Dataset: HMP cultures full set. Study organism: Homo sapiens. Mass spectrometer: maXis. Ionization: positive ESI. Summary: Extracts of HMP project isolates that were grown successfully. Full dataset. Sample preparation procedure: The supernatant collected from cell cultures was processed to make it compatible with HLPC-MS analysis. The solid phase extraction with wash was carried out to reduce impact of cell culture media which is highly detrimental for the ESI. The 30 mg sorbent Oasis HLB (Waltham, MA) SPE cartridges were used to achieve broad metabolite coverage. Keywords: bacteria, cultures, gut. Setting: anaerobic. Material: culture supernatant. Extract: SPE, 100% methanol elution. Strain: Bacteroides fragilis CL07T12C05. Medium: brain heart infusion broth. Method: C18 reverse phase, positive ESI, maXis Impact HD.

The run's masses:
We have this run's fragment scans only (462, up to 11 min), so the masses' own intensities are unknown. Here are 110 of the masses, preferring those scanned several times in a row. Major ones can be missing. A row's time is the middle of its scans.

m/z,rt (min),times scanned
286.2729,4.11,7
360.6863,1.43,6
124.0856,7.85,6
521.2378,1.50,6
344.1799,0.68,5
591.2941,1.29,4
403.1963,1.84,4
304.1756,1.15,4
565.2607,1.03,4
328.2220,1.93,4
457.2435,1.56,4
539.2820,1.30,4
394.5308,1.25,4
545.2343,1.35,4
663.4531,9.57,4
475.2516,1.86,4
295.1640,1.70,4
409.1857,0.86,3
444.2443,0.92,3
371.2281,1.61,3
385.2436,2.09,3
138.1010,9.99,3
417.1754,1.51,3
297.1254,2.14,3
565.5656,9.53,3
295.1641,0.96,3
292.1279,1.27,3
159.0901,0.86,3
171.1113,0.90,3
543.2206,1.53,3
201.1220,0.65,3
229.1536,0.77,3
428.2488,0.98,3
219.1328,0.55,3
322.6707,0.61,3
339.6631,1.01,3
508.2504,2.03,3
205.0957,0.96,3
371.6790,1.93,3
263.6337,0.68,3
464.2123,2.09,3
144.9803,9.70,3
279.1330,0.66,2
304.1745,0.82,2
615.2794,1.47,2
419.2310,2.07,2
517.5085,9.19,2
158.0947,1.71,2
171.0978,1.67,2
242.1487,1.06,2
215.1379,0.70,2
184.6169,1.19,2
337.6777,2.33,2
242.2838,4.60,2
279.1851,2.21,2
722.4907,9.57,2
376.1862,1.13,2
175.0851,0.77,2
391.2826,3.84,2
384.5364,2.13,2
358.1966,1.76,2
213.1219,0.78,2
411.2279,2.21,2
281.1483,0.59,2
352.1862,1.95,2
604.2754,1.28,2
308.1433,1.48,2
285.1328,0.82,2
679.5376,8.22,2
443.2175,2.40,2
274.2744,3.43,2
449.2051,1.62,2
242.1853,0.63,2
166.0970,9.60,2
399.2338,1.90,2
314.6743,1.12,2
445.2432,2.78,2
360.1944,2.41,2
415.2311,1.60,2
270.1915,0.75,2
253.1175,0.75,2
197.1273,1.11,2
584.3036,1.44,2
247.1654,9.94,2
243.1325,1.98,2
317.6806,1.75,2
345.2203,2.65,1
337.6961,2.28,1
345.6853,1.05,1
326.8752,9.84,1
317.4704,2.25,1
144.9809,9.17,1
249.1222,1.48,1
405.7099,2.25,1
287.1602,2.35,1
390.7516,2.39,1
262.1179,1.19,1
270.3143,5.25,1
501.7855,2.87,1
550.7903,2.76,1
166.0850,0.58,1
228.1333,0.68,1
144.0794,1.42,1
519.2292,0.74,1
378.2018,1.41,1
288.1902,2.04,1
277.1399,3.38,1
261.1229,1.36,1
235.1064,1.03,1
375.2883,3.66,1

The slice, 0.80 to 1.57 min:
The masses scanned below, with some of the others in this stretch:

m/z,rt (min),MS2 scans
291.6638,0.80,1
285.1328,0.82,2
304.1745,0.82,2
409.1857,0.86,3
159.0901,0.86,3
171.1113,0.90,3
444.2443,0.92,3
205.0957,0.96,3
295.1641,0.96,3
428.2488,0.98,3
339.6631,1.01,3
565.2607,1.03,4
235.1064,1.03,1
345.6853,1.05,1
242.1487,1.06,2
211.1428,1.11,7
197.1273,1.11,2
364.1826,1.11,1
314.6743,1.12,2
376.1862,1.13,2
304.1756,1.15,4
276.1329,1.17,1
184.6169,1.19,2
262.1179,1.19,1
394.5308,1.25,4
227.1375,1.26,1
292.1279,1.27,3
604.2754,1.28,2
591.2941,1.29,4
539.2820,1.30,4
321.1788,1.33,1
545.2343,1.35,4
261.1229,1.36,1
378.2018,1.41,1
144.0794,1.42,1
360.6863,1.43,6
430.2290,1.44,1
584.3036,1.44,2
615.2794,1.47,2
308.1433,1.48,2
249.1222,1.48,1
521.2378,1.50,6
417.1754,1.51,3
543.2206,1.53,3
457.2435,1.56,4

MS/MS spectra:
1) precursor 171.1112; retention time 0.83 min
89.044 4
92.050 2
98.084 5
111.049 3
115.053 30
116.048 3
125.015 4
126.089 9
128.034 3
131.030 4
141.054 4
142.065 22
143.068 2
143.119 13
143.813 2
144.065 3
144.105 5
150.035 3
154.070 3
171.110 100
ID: Losses from the precursor: CH3NO to 126.089. Formula: undetermined. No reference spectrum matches.

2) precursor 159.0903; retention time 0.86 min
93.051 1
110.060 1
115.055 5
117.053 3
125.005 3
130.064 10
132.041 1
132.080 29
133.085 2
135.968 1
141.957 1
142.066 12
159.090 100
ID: Tentative composition C10H11N2+. A better scan would help confirm this. (p = 0.82).
Candidates for C10H10N2 [M+H]+, with the chance of each:
1,2,3,4-tetrahydropyrrolo[2,3-b]indole, c1ccc2c3c([nH]c2c1)NCC3, p=0.14
not listed, p=0.86

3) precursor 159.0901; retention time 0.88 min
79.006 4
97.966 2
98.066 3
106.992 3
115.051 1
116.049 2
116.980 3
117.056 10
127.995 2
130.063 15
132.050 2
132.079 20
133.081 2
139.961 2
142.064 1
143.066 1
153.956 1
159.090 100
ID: Losses from the precursor: HCN to 132.079. Fragments: 132.079 C9H10N+, 130.063 C9H8N+, 116.049 C8H6N+. Likely formula C10H10N2 ([M+H]+, ion C10H11N2+). (p = 0.88). Likely class: Indoles and derivatives.
Candidates for C10H10N2 [M+H]+, with the chance of each:
1,2,3,4-tetrahydropyrrolo[2,3-b]indole, c1ccc2c3c([nH]c2c1)NCC3, p=0.39
3-(aziridin-2-yl)-1H-indole, c1ccc2c(C3CN3)c[nH]c2c1, p=0.10
2-(1H-indol-3-yl)ethanimine, N=CCc1c[nH]c2ccccc12, p=0.06
not listed, p=0.45

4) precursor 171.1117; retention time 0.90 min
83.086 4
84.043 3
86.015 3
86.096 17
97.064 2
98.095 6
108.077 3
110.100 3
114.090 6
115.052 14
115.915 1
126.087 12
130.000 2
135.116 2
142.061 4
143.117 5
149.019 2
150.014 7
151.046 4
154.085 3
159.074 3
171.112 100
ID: Losses from the precursor: NH3 to 154.085. The ion is C8H15N2O2+. A better scan would help confirm this.

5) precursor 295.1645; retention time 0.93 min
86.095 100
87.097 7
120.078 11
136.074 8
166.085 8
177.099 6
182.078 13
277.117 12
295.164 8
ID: [M+H]+ of C15H22N2O4; a weak lead is H-Leu-Tyr-OH, CC(C)CC(N)C(=O)NC(Cc1ccc(O)cc1)C(=O)O or something close to it. (p = 0.64) Likely class: Carboxylic acids and derivatives.

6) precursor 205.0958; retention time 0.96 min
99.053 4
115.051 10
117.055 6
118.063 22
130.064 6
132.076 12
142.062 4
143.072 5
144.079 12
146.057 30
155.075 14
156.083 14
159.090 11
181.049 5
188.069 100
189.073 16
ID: Likely Tryptophan, NC(Cc1c[nH]c2ccccc12)C(=O)O (C11H12N2O2, [M+H]+). (p = 0.89). Likely class: Indoles and derivatives.
Candidates for C11H12N2O2 [M+H]+, with the chance of each:
Tryptophan, NC(Cc1c[nH]c2ccccc12)C(=O)O, p=0.89
not listed, p=0.11

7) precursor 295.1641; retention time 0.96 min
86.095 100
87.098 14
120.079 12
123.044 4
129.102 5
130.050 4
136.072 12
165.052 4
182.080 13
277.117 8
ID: [M+H]+ of C15H22N2O4; a weak lead is H-Leu-Tyr-OH, CC(C)CC(N)C(=O)NC(Cc1ccc(O)cc1)C(=O)O or something close to it. (p = 0.64) Likely class: Carboxylic acids and derivatives.

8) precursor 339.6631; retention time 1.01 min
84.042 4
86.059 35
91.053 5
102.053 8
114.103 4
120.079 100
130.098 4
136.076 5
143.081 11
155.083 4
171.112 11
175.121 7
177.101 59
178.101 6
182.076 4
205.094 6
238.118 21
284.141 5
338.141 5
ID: Small ions: 102.053 C4H8NO2+, 91.053 C7H7+, 86.059 C4H8NO+. Formula: undetermined. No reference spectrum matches.

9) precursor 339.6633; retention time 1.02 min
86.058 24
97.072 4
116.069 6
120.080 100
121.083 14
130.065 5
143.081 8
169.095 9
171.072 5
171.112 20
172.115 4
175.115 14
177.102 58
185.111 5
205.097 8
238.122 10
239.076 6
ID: Small ions: 116.069 C5H10NO2+, 86.058 C4H8NO+. Formula: undetermined. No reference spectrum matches.

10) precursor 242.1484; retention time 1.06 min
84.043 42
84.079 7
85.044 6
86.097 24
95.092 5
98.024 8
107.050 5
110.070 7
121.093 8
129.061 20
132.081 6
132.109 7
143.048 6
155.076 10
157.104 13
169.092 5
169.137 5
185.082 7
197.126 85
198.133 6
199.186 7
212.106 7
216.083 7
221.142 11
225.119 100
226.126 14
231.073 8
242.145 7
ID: Losses from the precursor: NH3 to 225.119. Likely formula C11H19N3O3 ([M+H]+, ion C11H20N3O3+). A better scan would help confirm this. (p = 0.76)

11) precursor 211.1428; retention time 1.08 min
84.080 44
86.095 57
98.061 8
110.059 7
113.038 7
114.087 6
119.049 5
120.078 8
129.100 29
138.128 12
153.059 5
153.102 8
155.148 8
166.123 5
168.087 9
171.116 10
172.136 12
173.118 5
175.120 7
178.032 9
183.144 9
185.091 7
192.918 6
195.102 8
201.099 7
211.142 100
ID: Losses from the precursor: 2 H2O to 175.120. The ion is C11H19N2O2+. A better scan would help confirm this. (p = 0.95).
Candidates for C11H18N2O2 [M+H]+, with the chance of each:
Cyclo(proline-leucine), CC(C)CC1NC(=O)C2CCCN2C1=O, p=0.23
CCCC1NC(=O)C2CC(C)CN2C1=O, p=0.06
not listed, p=0.71

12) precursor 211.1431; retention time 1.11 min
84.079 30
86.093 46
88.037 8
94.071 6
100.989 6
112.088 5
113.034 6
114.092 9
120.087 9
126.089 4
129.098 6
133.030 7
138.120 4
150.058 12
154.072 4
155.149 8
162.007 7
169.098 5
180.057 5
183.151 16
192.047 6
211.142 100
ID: The ion is C11H19N2O2+. A better scan would help confirm this.

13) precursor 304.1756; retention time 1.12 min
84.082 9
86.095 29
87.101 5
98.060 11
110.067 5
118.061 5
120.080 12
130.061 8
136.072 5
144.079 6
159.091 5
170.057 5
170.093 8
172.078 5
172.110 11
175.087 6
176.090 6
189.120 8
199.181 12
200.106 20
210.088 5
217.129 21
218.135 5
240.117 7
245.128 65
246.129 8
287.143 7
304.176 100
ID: Peaks explained: 245.128 C14H17N2O2+, 176.090 C8H10N5+, 172.110 C12H14N+, 144.079 C10H10N+, 98.060 C5H8NO+, 86.095 C5H12N+. Tentative composition C15H22N5O2+. (p = 0.58).
Candidates for C15H21N5O2 [M+H]+, with the chance of each:
N=C(N)NCCCC1NC(=O)C(Cc2ccccc2)NC1=O, p=0.38
not listed, p=0.62

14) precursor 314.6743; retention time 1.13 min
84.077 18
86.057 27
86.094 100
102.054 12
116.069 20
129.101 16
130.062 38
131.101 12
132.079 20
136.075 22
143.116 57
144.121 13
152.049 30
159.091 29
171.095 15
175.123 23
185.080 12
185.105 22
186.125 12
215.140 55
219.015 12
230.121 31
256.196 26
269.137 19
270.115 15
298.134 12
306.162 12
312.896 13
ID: Small ions: 102.054 C4H8NO2+, 86.094 C5H12N+. Formula: undetermined. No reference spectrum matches.

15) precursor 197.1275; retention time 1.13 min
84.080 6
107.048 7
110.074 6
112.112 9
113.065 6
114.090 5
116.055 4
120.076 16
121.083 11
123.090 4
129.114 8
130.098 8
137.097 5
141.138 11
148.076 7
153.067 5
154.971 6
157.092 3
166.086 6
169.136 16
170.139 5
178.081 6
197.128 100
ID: Tentative composition C10H17N2O2+. A better scan would help confirm this.

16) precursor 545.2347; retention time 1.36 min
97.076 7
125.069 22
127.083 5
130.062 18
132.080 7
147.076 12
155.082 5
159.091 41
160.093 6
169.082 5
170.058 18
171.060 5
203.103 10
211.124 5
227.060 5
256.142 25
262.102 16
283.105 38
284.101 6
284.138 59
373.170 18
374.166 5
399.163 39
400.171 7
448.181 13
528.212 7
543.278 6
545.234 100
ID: Likely formula C25H32N6O8 ([M+H]+, ion C25H33N6O8+). (p = 0.95). Likely class: Polypeptides.
Candidates for C25H32N6O8 [M+H]+, with the chance of each:
NC(=O)CCC(NC(=O)C(CC(=O)O)NC(=O)C(Cc1c[nH]c2ccccc12)NC(=O)C1CCCN1)C(=O)O (in silico), p=0.15
not listed, p=0.85

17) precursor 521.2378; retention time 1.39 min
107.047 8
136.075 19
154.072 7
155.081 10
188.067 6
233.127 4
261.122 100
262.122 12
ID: Assigned ions: 261.122 C14H17N2O3+, 155.081 C7H11N2O2+, 136.075 C8H10NO+, 107.047 C7H7O+. The ion is C28H33N4O6+. (p = 1.00) Likely class: Carboxylic acids and derivatives.

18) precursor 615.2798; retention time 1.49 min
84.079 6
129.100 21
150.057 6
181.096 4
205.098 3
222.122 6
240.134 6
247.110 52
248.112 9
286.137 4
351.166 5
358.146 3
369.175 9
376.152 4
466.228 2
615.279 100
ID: Formula only (level 4): C32H35FN8O4, [M+H]+.

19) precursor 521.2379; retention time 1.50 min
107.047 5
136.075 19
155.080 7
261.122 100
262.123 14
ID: The ion is C28H33N4O6+. (p = 1.00) Likely class: Carboxylic acids and derivatives.

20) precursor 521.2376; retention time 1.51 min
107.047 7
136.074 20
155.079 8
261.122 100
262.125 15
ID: Fragments: 261.122 C14H17N2O3+, 155.079 C7H11N2O2+, 136.074 C8H10NO+, 107.047 C7H7O+. The ion is C28H33N4O6+. (p = 1.00) Likely class: Carboxylic acids and derivatives.

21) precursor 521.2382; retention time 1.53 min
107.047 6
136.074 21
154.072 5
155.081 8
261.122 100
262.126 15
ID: The ion is C28H33N4O6+. (p = 1.00) Likely class: Carboxylic acids and derivatives.

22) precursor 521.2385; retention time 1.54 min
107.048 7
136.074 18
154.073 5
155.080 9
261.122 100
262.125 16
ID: Assigned product ions: 261.122 C14H17N2O3+, 155.080 C7H11N2O2+, 136.074 C8H10NO+. The ion is C28H33N4O6+. (p = 1.00) Likely class: Carboxylic acids and derivatives.

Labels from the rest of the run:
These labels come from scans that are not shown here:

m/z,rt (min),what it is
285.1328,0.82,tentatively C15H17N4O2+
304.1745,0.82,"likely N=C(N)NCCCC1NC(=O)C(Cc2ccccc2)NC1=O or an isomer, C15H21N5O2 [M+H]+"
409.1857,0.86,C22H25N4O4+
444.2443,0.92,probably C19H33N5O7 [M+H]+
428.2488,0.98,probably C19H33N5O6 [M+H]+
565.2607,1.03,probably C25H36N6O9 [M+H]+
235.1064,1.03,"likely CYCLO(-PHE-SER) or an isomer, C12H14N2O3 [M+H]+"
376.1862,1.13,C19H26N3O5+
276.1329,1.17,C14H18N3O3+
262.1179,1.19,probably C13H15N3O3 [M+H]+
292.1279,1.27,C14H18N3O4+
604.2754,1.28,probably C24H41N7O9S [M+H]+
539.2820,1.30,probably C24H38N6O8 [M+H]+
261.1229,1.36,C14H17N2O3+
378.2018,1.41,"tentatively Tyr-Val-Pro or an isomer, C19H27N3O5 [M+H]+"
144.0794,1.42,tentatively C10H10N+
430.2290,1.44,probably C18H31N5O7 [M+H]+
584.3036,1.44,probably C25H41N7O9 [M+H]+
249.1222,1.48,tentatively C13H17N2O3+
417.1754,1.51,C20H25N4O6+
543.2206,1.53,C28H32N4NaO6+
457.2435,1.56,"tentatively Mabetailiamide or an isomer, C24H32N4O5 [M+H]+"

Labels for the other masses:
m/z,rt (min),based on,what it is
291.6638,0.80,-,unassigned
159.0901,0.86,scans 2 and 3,probably C10H10N2 [M+H]+
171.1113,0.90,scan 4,probably C8H15N2O2+
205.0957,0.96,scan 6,"likely Tryptophan, C11H12N2O2 [M+H]+"
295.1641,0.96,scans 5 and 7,"tentatively H-Leu-Tyr-OH or an isomer, C15H22N2O4 [M+H]+"
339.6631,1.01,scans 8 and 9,unassigned
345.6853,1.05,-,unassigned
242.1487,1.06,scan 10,probably C11H19N3O3 [M+H]+
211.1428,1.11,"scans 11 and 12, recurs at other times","probably C11H19N2O2+ (perhaps background, or a peak's tail)"
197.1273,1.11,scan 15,tentatively C10H17N2O2+
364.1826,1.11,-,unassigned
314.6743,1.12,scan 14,unassigned
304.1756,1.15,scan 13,tentatively C15H22N5O2+
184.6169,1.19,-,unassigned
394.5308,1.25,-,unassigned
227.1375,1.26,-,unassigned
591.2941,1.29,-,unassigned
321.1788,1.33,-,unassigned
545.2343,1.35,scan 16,probably C25H32N6O8 [M+H]+
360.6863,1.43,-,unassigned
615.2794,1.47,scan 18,probably C32H35FN8O4 [M+H]+
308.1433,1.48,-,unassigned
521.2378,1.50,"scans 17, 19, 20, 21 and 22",C28H33N4O6+